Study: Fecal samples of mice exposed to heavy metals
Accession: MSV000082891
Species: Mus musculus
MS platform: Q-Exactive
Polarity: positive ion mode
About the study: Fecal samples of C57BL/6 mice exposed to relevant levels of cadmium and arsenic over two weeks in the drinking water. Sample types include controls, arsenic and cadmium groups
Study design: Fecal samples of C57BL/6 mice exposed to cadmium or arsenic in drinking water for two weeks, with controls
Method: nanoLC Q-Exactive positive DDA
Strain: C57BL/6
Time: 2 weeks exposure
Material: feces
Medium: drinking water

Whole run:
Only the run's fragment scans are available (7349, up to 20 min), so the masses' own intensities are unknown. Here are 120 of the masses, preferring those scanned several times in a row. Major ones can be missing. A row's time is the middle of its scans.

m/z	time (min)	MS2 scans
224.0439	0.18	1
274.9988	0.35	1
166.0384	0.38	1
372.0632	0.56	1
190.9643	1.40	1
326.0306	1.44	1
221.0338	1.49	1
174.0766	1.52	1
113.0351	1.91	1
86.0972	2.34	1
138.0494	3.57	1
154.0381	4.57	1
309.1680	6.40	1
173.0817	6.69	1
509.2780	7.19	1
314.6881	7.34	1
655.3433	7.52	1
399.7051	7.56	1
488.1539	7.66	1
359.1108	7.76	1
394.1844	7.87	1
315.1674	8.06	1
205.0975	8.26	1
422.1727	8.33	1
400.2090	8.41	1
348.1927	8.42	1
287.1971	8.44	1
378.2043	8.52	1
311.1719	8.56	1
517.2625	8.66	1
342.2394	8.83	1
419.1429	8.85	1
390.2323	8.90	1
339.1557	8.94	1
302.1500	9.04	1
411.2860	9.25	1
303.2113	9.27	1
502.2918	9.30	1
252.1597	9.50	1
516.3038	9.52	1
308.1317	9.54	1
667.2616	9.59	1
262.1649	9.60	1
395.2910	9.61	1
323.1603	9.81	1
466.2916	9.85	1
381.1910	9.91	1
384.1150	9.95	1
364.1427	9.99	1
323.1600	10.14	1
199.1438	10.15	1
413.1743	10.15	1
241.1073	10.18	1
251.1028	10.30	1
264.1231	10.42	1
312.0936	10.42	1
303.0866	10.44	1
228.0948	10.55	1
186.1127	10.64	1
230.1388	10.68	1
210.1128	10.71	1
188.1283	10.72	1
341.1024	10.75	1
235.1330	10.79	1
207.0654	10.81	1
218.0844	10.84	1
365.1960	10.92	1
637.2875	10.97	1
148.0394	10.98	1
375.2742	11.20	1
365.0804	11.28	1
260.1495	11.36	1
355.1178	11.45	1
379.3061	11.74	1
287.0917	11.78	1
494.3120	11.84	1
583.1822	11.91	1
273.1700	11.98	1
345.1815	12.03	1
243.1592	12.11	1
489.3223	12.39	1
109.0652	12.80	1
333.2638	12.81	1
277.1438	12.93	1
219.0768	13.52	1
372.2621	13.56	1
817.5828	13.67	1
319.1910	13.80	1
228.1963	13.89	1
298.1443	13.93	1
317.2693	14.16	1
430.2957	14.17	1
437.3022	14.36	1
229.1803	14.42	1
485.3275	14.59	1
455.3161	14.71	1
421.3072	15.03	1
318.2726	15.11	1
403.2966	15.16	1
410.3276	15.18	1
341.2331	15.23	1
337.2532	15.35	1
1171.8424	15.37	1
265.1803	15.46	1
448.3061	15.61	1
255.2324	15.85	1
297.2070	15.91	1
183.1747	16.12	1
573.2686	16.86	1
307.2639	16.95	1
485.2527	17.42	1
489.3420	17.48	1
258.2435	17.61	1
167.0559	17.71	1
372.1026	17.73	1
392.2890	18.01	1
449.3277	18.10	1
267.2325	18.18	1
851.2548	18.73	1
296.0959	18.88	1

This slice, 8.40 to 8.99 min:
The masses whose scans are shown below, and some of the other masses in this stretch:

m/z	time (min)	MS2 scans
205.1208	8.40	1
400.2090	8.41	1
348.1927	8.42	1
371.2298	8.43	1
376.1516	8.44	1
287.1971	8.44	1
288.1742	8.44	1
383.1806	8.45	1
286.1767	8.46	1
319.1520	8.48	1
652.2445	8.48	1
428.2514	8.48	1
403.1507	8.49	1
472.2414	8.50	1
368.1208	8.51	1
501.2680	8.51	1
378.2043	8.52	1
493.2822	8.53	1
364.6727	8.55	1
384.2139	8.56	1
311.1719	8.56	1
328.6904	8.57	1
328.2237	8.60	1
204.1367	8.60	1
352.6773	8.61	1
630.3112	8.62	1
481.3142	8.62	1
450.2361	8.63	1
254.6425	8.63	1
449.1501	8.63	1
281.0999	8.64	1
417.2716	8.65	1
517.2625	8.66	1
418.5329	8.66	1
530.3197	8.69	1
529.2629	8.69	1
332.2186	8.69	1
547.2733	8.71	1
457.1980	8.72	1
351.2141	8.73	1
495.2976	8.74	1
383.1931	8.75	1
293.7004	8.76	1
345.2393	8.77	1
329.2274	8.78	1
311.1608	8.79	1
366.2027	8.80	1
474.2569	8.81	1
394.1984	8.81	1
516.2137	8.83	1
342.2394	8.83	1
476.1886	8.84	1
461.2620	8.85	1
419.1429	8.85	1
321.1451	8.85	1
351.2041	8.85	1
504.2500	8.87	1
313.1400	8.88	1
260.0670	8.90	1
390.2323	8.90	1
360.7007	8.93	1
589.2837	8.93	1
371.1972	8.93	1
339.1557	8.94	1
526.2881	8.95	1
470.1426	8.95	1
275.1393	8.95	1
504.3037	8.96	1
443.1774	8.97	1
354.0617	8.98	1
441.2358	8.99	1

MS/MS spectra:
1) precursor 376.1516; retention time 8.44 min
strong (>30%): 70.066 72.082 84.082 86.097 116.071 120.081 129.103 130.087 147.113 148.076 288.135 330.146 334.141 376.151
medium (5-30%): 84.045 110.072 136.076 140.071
C18H22N3O6+; most likely C18H21N3O6 as [M+H]+. No structure assigned. (p = 0.83). Class: Carboxylic acids and derivatives.
Annotated peaks:
- 70.066 = C4H8N+
- 72.082 = C4H10N+
- 84.045 = C4H6NO+
- 84.082 = C5H10N+
- 86.097 = C5H12N+
- 110.072 = C5H8N3+
- 116.071 = C5H10NO2+
- 120.081 = C8H10N+
- 129.103 = C6H13N2O+
- 130.087 = C6H12NO2+
- 136.076 = C8H10NO+
- 140.071 = C7H10NO2+
- 147.113 = C6H15N2O2+
- 148.076 = C9H10NO+
- 288.135 = C15H18N3O3+
- 330.146 = C17H20N3O4+
- 334.141 = C16H20N3O5+
- 376.151 = C18H22N3O6+ precursor

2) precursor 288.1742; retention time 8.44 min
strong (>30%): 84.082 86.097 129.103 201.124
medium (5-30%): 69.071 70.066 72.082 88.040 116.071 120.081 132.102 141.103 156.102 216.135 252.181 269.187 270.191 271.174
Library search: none. No confident formula. Low-mass fragments fit 120.081 C8H10N+, 116.071 C5H10NO2+, 88.040 C3H6NO2+, 86.097 C5H12N+, 84.082 C5H10N+, 72.082 C4H10N+, 70.066 C4H8N+, 69.071 C5H9+. Possible markers: 86.097 (leucine or isoleucine immonium), 84.082 (lysine or pipecolate immonium), 70.066 (proline immonium).

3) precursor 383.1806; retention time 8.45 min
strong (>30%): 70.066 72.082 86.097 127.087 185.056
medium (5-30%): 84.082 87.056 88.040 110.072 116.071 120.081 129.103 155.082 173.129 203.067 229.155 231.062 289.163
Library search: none. No confident formula. Low-mass fragments fit 120.081 C8H10N+, 116.071 C5H10NO2+, 110.072 C5H8N3+, 88.040 C3H6NO2+, 87.056 C3H7N2O+, 86.097 C5H12N+, 84.082 C5H10N+, 72.082 C4H10N+, 70.066 C4H8N+. Possible markers: 86.097 (leucine or isoleucine immonium), 84.082 (lysine or pipecolate immonium), 70.066 (proline immonium).

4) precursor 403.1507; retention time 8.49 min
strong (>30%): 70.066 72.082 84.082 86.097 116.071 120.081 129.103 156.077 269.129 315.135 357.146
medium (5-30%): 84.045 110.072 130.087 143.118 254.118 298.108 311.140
C20H23N2O7+; most likely C20H22N2O7 as [M+H]+. No structure assigned. (p = 0.92). Class: Carboxylic acids and derivatives.
Annotated peaks:
- 70.066 = C4H8N+
- 72.082 = C4H10N+
- 84.045 = C4H6NO+
- 84.082 = C5H10N+
- 86.097 = C5H12N+
- 116.071 = C5H10NO2+
- 120.081 = C8H10N+
- 129.103 = C6H13N2O+
- 130.087 = C6H12NO2+
- 143.118 = C7H15N2O+
- 254.118 = C16H16NO2+
- 269.129 = C16H17N2O2+
- 298.108 = C17H16NO4+
- 311.140 = C18H19N2O3+
- 315.135 = C17H19N2O4+
- 357.146 = C19H21N2O5+

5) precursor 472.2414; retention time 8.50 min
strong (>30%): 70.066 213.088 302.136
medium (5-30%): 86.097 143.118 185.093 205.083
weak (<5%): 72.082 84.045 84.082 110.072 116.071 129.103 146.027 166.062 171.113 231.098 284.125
C20H34N5O8+; most likely C20H33N5O8 as [M+H]+. No structure assigned. (p = 0.98). Class: Polypeptides.
Annotated peaks:
- 70.066 = C4H8N+
- 72.082 = C4H10N+
- 84.082 = C5H10N+
- 86.097 = C5H12N+
- 129.103 = C6H13N2O+
- 143.118 = C7H15N2O+
- 185.093 = C8H13N2O3+
- 205.083 = C7H13N2O5+
- 213.088 = C9H13N2O4+
- 302.136 = C12H20N3O6+

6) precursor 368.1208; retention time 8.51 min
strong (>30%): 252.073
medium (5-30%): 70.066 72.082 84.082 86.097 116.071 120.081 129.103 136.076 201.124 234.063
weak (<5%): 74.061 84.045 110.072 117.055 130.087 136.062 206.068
C14H18N5O7+; most likely C14H17N5O7 as [M+H]+. No structure assigned. (p = 0.96). Class: Purine nucleosides.
Annotated peaks:
- 70.066 = C4H8N+
- 72.082 = C4H10N+
- 74.061 = C3H8NO+
- 84.045 = C4H6NO+
- 84.082 = C5H10N+
- 86.097 = C5H12N+
- 110.072 = C5H8N3+
- 116.071 = C5H10NO2+
- 117.055 = C5H9O3+
- 120.081 = C8H10N+
- 129.103 = C6H13N2O+
- 130.087 = C6H12NO2+
- 136.062 = C5H6N5+
- 136.076 = C8H10NO+
- 206.068 = C8H8N5O2+
- 252.073 = C9H10N5O4+
Structure candidates for C14H17N5O7 [M+H]+, most likely first:
- O=C(O)CC(Nc1ncnc2c1ncn2C1CC(O)C(CO)O1)C(=O)O (in silico) 0.22
- not listed 0.78

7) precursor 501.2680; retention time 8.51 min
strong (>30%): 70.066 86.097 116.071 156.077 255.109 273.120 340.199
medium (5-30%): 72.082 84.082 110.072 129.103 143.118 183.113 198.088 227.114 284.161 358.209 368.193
C21H37N6O8+; most likely C21H36N6O8 as [M+H]+. No structure assigned. (p = 0.94). Class: Polypeptides.
Annotated peaks:
- 70.066 = C4H8N+
- 72.082 = C4H10N+
- 84.082 = C5H10N+
- 86.097 = C5H12N+
- 110.072 = C5H8N3+
- 116.071 = C5H10NO2+
- 129.103 = C6H13N2O+
- 143.118 = C7H15N2O+
- 156.077 = C6H10N3O2+
- 183.113 = C9H15N2O2+
- 198.088 = C8H12N3O3+
- 273.120 = C10H17N4O5+
- 284.161 = C13H22N3O4+
- 358.209 = C15H28N5O5+
- 368.193 = C16H26N5O5+

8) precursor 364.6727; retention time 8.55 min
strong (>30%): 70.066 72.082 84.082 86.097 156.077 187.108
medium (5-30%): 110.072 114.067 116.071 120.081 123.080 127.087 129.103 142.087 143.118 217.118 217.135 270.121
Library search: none. No confident formula. Low-mass fragments fit 156.077 C6H10N3O2+, 120.081 C8H10N+, 116.071 C5H10NO2+, 86.097 C5H12N+, 84.082 C5H10N+, 72.082 C4H10N+, 70.066 C4H8N+. Possible markers: 120.081 (phenylalanine immonium), 86.097 (leucine or isoleucine immonium), 84.082 (lysine or pipecolate immonium).

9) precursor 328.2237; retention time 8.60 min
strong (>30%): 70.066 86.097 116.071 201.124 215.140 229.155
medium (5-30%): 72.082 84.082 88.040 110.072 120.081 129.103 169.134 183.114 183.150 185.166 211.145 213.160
C16H30N3O4+; most likely C16H29N3O4 as [M+H]+. No structure assigned. (p = 0.95).
Annotated peaks:
- 70.066 = C4H8N+
- 72.082 = C4H10N+
- 84.082 = C5H10N+
- 86.097 = C5H12N+
- 88.040 = C3H6NO2+
- 110.072 = C5H8N3+
- 116.071 = C5H10NO2+
- 120.081 = C8H10N+
- 129.103 = C6H13N2O+
- 169.134 = C9H17N2O+
- 183.114 = C9H15N2O2+
- 183.150 = C10H19N2O+
- 185.166 = C10H21N2O+
- 201.124 = C9H17N2O3+
- 211.145 = C11H19N2O2+
- 213.160 = C11H21N2O2+
- 215.140 = C10H19N2O3+
- 229.155 = C11H21N2O3+

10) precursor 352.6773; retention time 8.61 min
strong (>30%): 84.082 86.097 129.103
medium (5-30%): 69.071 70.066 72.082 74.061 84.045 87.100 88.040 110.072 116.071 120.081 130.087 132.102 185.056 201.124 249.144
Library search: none. No confident formula. Low-mass fragments fit 120.081 C8H10N+, 116.071 C5H10NO2+, 88.040 C3H6NO2+, 86.097 C5H12N+, 84.082 C5H10N+, 84.045 C4H6NO+, 74.061 C3H8NO+, 72.082 C4H10N+, 70.066 C4H8N+, 69.071 C5H9+. Possible markers: 86.097 (leucine or isoleucine immonium), 84.082 (lysine or pipecolate immonium), 70.066 (proline immonium).

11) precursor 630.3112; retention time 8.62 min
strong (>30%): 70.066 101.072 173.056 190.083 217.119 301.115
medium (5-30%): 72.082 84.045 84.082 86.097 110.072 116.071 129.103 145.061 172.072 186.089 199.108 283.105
Composition C26H44N7O11+; not identified further. (p = 0.99).
Annotated peaks:
- 70.066 = C4H8N+
- 72.082 = C4H10N+
- 84.045 = C4H6NO+
- 84.082 = C5H10N+
- 86.097 = C5H12N+
- 101.072 = C4H9N2O+
- 110.072 = C5H8N3+
- 116.071 = C5H10NO2+
- 129.103 = C6H13N2O+
- 145.061 = C5H9N2O3+
- 172.072 = C6H10N3O3+
- 173.056 = C6H9N2O4+
- 186.089 = C7H12N3O3+
- 190.083 = C6H12N3O4+
- 199.108 = C9H15N2O3+
- 217.119 = C9H17N2O4+

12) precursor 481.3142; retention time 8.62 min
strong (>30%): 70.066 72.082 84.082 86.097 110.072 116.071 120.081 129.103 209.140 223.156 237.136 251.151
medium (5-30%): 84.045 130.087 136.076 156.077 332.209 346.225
C23H41N6O5+; most likely C23H40N6O5 as [M+H]+. No structure assigned. (p = 0.88).
Annotated peaks:
- 70.066 = C4H8N+
- 72.082 = C4H10N+
- 84.045 = C4H6NO+
- 84.082 = C5H10N+
- 86.097 = C5H12N+
- 110.072 = C5H8N3+
- 116.071 = C5H10NO2+
- 120.081 = C8H10N+
- 129.103 = C6H13N2O+
- 130.087 = C6H12NO2+
- 136.076 = C8H10NO+
- 156.077 = C6H10N3O2+
- 237.136 = C11H17N4O2+
- 251.151 = C12H19N4O2+
- 332.209 = C17H26N5O2+
- 346.225 = C18H28N5O2+

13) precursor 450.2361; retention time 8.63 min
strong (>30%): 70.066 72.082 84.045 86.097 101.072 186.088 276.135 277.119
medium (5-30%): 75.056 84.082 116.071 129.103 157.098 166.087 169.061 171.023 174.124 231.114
C21H32N5O6+; most likely C21H31N5O6 as [M+H]+. No structure assigned. (p = 0.99). Class: Polypeptides.
Annotated peaks:
- 70.066 = C4H8N+
- 72.082 = C4H10N+
- 75.056 = C2H7N2O+
- 84.045 = C4H6NO+
- 84.082 = C5H10N+
- 86.097 = C5H12N+
- 101.072 = C4H9N2O+
- 116.071 = C5H10NO2+
- 129.103 = C6H13N2O+
- 157.098 = C7H13N2O2+
- 166.087 = C9H12NO2+
- 169.061 = C7H9N2O3+
- 174.124 = C7H16N3O2+
- 186.088 = C7H12N3O3+
- 231.114 = C13H15N2O2+
- 276.135 = C14H18N3O3+
- 277.119 = C14H17N2O4+
Structure candidates for C21H31N5O6 [M+H]+, most likely first:
- CC(C)C(N)C(=O)NCC(=O)NC(CCC(N)=O)C(=O)NC(Cc1ccccc1)C(=O)O (in silico) 0.22
- not listed 0.78

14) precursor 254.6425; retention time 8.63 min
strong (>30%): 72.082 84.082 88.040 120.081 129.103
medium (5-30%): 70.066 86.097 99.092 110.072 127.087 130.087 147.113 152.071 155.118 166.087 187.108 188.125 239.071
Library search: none. No confident formula.

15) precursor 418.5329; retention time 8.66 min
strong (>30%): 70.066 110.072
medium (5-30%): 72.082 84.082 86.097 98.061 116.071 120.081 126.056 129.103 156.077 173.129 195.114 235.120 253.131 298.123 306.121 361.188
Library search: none. No confident formula. Low-mass fragments fit 156.077 C6H10N3O2+, 120.081 C8H10N+, 116.071 C5H10NO2+, 98.061 C5H8NO+, 86.097 C5H12N+, 84.082 C5H10N+, 72.082 C4H10N+, 70.066 C4H8N+. Possible markers: 86.097 (leucine or isoleucine immonium), 84.082 (lysine or pipecolate immonium), 70.066 (proline immonium).

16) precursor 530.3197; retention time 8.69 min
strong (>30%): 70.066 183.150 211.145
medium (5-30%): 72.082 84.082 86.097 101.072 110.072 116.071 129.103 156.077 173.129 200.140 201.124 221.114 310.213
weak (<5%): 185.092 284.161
C24H44N5O8+; most likely C24H43N5O8 as [M+H]+. No structure assigned. (p = 0.99). Class: Polypeptides.
Annotated peaks:
- 70.066 = C4H8N+
- 72.082 = C4H10N+
- 84.082 = C5H10N+
- 86.097 = C5H12N+
- 101.072 = C4H9N2O+
- 110.072 = C5H8N3+
- 116.071 = C5H10NO2+
- 129.103 = C6H13N2O+
- 156.077 = C6H10N3O2+
- 173.129 = C8H17N2O2+
- 183.150 = C10H19N2O+
- 185.092 = C8H13N2O3+
- 200.140 = C9H18N3O2+
- 201.124 = C9H17N2O3+
- 211.145 = C11H19N2O2+
- 221.114 = C8H17N2O5+
- 284.161 = C13H22N3O4+
- 310.213 = C16H28N3O3+

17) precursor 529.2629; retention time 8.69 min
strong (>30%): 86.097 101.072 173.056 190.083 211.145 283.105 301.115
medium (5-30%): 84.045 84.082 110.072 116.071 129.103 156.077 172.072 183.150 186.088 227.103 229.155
Composition C22H37N6O9+; not identified further. This ion alone may not settle the call. (p = 0.96).
Annotated peaks:
- 84.045 = C4H6NO+
- 84.082 = C5H10N+
- 86.097 = C5H12N+
- 101.072 = C4H9N2O+
- 110.072 = C5H8N3+
- 116.071 = C5H10NO2+
- 129.103 = C6H13N2O+
- 156.077 = C6H10N3O2+
- 172.072 = C6H10N3O3+
- 173.056 = C6H9N2O4+
- 183.150 = C10H19N2O+
- 186.088 = C7H12N3O3+
- 190.083 = C6H12N3O4+
- 211.145 = C11H19N2O2+
- 227.103 = C10H15N2O4+
- 229.155 = C11H21N2O3+
- 301.115 = C11H17N4O6+

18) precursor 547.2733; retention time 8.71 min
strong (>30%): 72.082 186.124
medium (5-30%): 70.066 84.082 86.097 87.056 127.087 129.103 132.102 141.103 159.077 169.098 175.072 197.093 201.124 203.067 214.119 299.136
C22H39N6O10+; most likely C22H38N6O10 as [M+H]+. No structure assigned. (p = 0.97). Class: Carboxylic acids and derivatives.
Annotated peaks:
- 70.066 = C4H8N+
- 72.082 = C4H10N+
- 84.082 = C5H10N+
- 86.097 = C5H12N+
- 87.056 = C3H7N2O+
- 127.087 = C6H11N2O+
- 129.103 = C6H13N2O+
- 132.102 = C6H14NO2+
- 141.103 = C7H13N2O+
- 159.077 = C6H11N2O3+
- 169.098 = C8H13N2O2+
- 175.072 = C6H11N2O4+
- 186.124 = C8H16N3O2+
- 197.093 = C9H13N2O3+
- 201.124 = C9H17N2O3+
- 203.067 = C7H11N2O5+
- 214.119 = C9H16N3O3+

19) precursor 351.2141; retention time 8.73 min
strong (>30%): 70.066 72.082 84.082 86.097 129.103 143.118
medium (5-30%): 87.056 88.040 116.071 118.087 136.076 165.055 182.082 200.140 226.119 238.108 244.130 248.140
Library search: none. Candidate ion formulas, none certain: C15H31N2O7+ 0.13. Low-mass fragments fit 118.087 C5H12NO2+, 116.071 C5H10NO2+, 88.040 C3H6NO2+, 87.056 C3H7N2O+, 86.097 C5H12N+, 84.082 C5H10N+, 72.082 C4H10N+, 70.066 C4H8N+. Possible markers: 86.097 (leucine or isoleucine immonium), 84.082 (lysine or pipecolate immonium), 70.066 (proline immonium).

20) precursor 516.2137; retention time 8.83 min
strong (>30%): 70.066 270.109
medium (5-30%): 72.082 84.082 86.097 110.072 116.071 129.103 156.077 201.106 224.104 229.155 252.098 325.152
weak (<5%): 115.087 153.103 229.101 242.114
C21H34N5O8S+; most likely C21H33N5O8S as [M+H]+. No structure assigned. (p = 0.95). Class: Polypeptides.
Annotated peaks:
- 70.066 = C4H8N+
- 72.082 = C4H10N+
- 84.082 = C5H10N+
- 86.097 = C5H12N+
- 110.072 = C5H8N3+
- 115.087 = C5H11N2O+
- 116.071 = C5H10NO2+
- 129.103 = C6H13N2O+
- 153.103 = C8H13N2O+
- 156.077 = C6H10N3O2+
- 201.106 = C9H17N2OS+
- 224.104 = C10H14N3O3+
- 229.101 = C10H17N2O2S+
- 229.155 = C11H21N2O3+
- 242.114 = C10H16N3O4+
- 252.098 = C11H14N3O4+
- 270.109 = C11H16N3O5+
- 325.152 = C14H21N4O5+

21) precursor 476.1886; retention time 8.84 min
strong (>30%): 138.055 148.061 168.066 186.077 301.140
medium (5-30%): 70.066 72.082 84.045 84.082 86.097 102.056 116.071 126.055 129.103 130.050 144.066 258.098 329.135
Formula C19H29N3O11, ion [M+H]+. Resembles (anNAM)-Ae (C(C)(NC(=O)C(C)OC1C(O)C2COC(O2)C1NC(C)=O)C(=O)NC(CCC(=O)O)C(=O)O) but not peak for peak; possibly an isomer. Belongs to Organic acids and derivatives > Carboxylic acids and derivatives.
Annotated peaks:
- 84.082 = C5H10N+
- 102.056 = C4H8NO2+
- 116.071 = C5H10NO2+
- 126.055 = C6H8NO2+
- 129.103 = C6H13N2O+
- 130.050 = C5H8NO3+
- 138.055 = C7H8NO2+
- 144.066 = C6H10NO3+
- 148.061 = C5H10NO4+
- 168.066 = C8H10NO3+
- 186.077 = C8H12NO4+
- 258.098 = C11H16NO6+
- 301.140 = C13H21N2O6+
- 329.135 = C14H21N2O7+

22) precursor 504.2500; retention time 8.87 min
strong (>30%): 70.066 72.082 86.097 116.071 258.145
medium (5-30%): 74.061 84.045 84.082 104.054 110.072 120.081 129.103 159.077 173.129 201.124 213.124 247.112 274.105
Best ion formula, uncertain: C21H38N5O7S+. (p = 0.78).
Annotated peaks:
- 70.066 = C4H8N+
- 72.082 = C4H10N+
- 74.061 = C3H8NO+
- 84.045 = C4H6NO+
- 84.082 = C5H10N+
- 86.097 = C5H12N+
- 104.054 = C4H10NS+
- 110.072 = C5H8N3+
- 116.071 = C5H10NO2+
- 120.081 = C8H10N+
- 129.103 = C6H13N2O+
- 159.077 = C6H11N2O3+
- 173.129 = C8H17N2O2+
- 201.124 = C9H17N2O3+
- 213.124 = C10H17N2O3+
- 258.145 = C11H20N3O4+
- 274.105 = C10H16N3O6+

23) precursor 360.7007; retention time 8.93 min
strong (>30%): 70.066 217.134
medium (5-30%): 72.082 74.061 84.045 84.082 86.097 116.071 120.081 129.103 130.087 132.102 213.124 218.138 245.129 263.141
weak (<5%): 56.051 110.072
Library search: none. No confident formula. Low-mass fragments fit 120.081 C8H10N+, 116.071 C5H10NO2+, 86.097 C5H12N+, 84.082 C5H10N+, 84.045 C4H6NO+, 74.061 C3H8NO+, 72.082 C4H10N+, 70.066 C4H8N+. Possible markers: 120.081 (phenylalanine immonium), 86.097 (leucine or isoleucine immonium), 84.082 (lysine or pipecolate immonium).

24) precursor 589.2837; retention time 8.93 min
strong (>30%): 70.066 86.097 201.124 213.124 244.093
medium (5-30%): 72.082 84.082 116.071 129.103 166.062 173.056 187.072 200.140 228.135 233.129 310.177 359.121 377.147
C24H41N6O11+; most likely C24H40N6O11 as [M+H]+. No structure assigned. (p = 0.93). Class: Carboxylic acids and derivatives.
Annotated peaks:
- 70.066 = C4H8N+
- 72.082 = C4H10N+
- 84.082 = C5H10N+
- 86.097 = C5H12N+
- 116.071 = C5H10NO2+
- 129.103 = C6H13N2O+
- 166.062 = C7H8N3O2+
- 173.056 = C6H9N2O4+
- 187.072 = C7H11N2O4+
- 200.140 = C9H18N3O2+
- 201.124 = C9H17N2O3+
- 213.124 = C10H17N2O3+
- 228.135 = C10H18N3O3+
- 233.129 = C13H17N2O2+
- 244.093 = C9H14N3O5+
- 310.177 = C15H24N3O4+
- 359.121 = C13H19N4O8+
- 377.147 = C16H25O10+

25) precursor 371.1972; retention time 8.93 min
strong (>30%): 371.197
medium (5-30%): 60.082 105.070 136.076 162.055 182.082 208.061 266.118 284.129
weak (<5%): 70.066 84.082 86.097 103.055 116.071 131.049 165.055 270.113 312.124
C21H27N2O4+; most likely C21H27N2O4 as [M]+. No structure assigned. (p = 0.83).
Annotated peaks:
- 60.082 = C3H10N+
- 70.066 = C4H8N+
- 84.082 = C5H10N+
- 86.097 = C5H12N+
- 103.055 = C8H7+
- 105.070 = C8H9+
- 116.071 = C5H10NO2+
- 131.049 = C9H7O+
- 136.076 = C8H10NO+
- 162.055 = C9H8NO2+
- 165.055 = C9H9O3+
- 182.082 = C9H12NO3+
- 208.061 = C10H10NO4+
- 266.118 = C17H16NO2+
- 270.113 = C16H16NO3+
- 284.129 = C17H18NO3+
- 312.124 = C18H18NO4+
- 371.197 = C21H27N2O4+ precursor
Structure candidates for C21H27N2O4 [M]+, most likely first:
- C[N+](C)(C)C(Cc1ccccc1)C(=O)NC(Cc1ccc(O)cc1)C(=O)O (in silico) 0.21
- not listed 0.79

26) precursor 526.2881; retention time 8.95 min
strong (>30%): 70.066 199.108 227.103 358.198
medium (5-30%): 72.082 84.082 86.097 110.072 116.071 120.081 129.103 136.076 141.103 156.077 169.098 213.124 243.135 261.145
C22H41N5NaO8+; most likely C22H41N5O8 as [M+Na]+. No structure assigned. This ion alone may not settle the call. (p = 0.84).
Annotated peaks:
- 70.066 = C4H8N+
- 72.082 = C4H10N+
- 84.082 = C5H10N+
- 86.097 = C5H12N+
- 110.072 = C5H8N3+
- 116.071 = C5H10NO2+
- 120.081 = C8H10N+
- 129.103 = C6H13N2O+
- 136.076 = C8H10NO+
- 141.103 = C7H13N2O+
- 156.077 = C6H10N3O2+
- 169.098 = C8H13N2O2+
- 199.108 = C9H15N2O3+
- 213.124 = C10H17N2O3+
- 227.103 = C10H15N2O4+
- 243.135 = C11H19N2O4+
- 261.145 = C11H21N2O5+

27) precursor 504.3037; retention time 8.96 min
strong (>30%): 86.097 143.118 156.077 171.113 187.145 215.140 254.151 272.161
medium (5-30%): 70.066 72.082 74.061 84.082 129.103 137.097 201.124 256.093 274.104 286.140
C22H42N5O8+; most likely C22H41N5O8 as [M+H]+. No structure assigned. (p = 0.97).
Annotated peaks:
- 70.066 = C4H8N+
- 72.082 = C4H10N+
- 74.061 = C3H8NO+
- 84.082 = C5H10N+
- 86.097 = C5H12N+
- 129.103 = C6H13N2O+
- 137.097 = C9H13O+
- 143.118 = C7H15N2O+
- 156.077 = C6H10N3O2+
- 171.113 = C8H15N2O2+
- 187.145 = C9H19N2O2+
- 201.124 = C9H17N2O3+
- 215.140 = C10H19N2O3+
- 254.151 = C12H20N3O3+
- 256.093 = C10H14N3O5+
- 272.161 = C12H22N3O4+
- 274.104 = C10H16N3O6+
- 286.140 = C12H20N3O5+

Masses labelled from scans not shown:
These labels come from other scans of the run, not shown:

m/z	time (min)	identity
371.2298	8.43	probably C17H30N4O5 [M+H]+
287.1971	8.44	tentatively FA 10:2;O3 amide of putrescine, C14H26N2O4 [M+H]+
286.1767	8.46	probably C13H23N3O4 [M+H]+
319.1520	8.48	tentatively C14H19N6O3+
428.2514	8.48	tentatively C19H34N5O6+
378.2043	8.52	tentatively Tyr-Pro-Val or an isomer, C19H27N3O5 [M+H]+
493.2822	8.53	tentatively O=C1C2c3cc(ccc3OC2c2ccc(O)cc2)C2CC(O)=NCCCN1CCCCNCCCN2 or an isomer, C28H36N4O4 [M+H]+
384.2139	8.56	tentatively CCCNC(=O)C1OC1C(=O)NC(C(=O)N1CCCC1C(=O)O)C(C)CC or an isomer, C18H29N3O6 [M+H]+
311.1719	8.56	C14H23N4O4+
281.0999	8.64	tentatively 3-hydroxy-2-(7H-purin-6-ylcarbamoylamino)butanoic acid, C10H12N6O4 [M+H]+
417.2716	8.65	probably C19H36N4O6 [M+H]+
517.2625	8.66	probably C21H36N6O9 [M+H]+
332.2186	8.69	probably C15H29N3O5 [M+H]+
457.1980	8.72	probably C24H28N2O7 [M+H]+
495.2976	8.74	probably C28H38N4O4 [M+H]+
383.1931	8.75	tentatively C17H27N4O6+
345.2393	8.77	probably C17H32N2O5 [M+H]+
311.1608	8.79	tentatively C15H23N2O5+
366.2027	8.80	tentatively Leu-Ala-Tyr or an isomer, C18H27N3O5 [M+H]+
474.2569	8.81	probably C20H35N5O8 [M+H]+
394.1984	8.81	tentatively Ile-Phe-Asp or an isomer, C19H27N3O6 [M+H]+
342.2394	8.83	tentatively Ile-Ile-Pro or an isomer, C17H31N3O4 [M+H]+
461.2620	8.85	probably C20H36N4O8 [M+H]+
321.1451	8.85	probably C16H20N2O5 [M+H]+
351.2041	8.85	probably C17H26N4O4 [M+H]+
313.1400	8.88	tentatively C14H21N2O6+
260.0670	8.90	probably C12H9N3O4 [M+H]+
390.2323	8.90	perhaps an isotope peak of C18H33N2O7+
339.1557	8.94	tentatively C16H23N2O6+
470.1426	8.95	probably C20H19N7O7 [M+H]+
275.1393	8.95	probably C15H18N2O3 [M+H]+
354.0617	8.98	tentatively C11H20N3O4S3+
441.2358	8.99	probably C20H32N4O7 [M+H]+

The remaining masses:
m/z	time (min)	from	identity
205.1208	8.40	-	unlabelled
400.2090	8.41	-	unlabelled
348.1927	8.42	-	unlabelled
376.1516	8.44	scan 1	probably C18H21N3O6 [M+H]+
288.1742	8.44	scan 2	unlabelled
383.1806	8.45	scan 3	unlabelled
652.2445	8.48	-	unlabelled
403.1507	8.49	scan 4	probably C20H22N2O7 [M+H]+
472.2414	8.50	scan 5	probably C20H33N5O8 [M+H]+
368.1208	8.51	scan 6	probably C14H17N5O7 [M+H]+
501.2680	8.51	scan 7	probably C21H36N6O8 [M+H]+
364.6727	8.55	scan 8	unlabelled
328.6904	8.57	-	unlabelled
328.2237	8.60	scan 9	probably C16H29N3O4 [M+H]+
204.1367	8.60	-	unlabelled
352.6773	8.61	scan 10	unlabelled
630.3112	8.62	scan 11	C26H44N7O11+
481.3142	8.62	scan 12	probably C23H40N6O5 [M+H]+
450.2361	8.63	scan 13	probably C21H31N5O6 [M+H]+
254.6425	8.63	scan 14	unlabelled
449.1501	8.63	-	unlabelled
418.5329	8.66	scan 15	unlabelled
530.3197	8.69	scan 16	probably C24H43N5O8 [M+H]+
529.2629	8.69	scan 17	probably C22H37N6O9+
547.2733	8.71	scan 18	probably C22H38N6O10 [M+H]+
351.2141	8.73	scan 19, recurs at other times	unlabelled (perhaps background, or a peak's tail)
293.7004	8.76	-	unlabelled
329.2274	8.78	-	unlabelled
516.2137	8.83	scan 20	probably C21H33N5O8S [M+H]+
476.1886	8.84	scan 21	tentatively (anNAM)-Ae or an isomer, C19H29N3O11 [M+H]+
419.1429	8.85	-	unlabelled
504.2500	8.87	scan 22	tentatively C21H38N5O7S+
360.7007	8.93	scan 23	unlabelled
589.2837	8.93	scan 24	probably C24H40N6O11 [M+H]+
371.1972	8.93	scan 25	probably C21H27N2O4 [M]+
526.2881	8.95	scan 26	probably C22H41N5O8 [M+Na]+
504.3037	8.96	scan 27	probably C22H41N5O8 [M+H]+
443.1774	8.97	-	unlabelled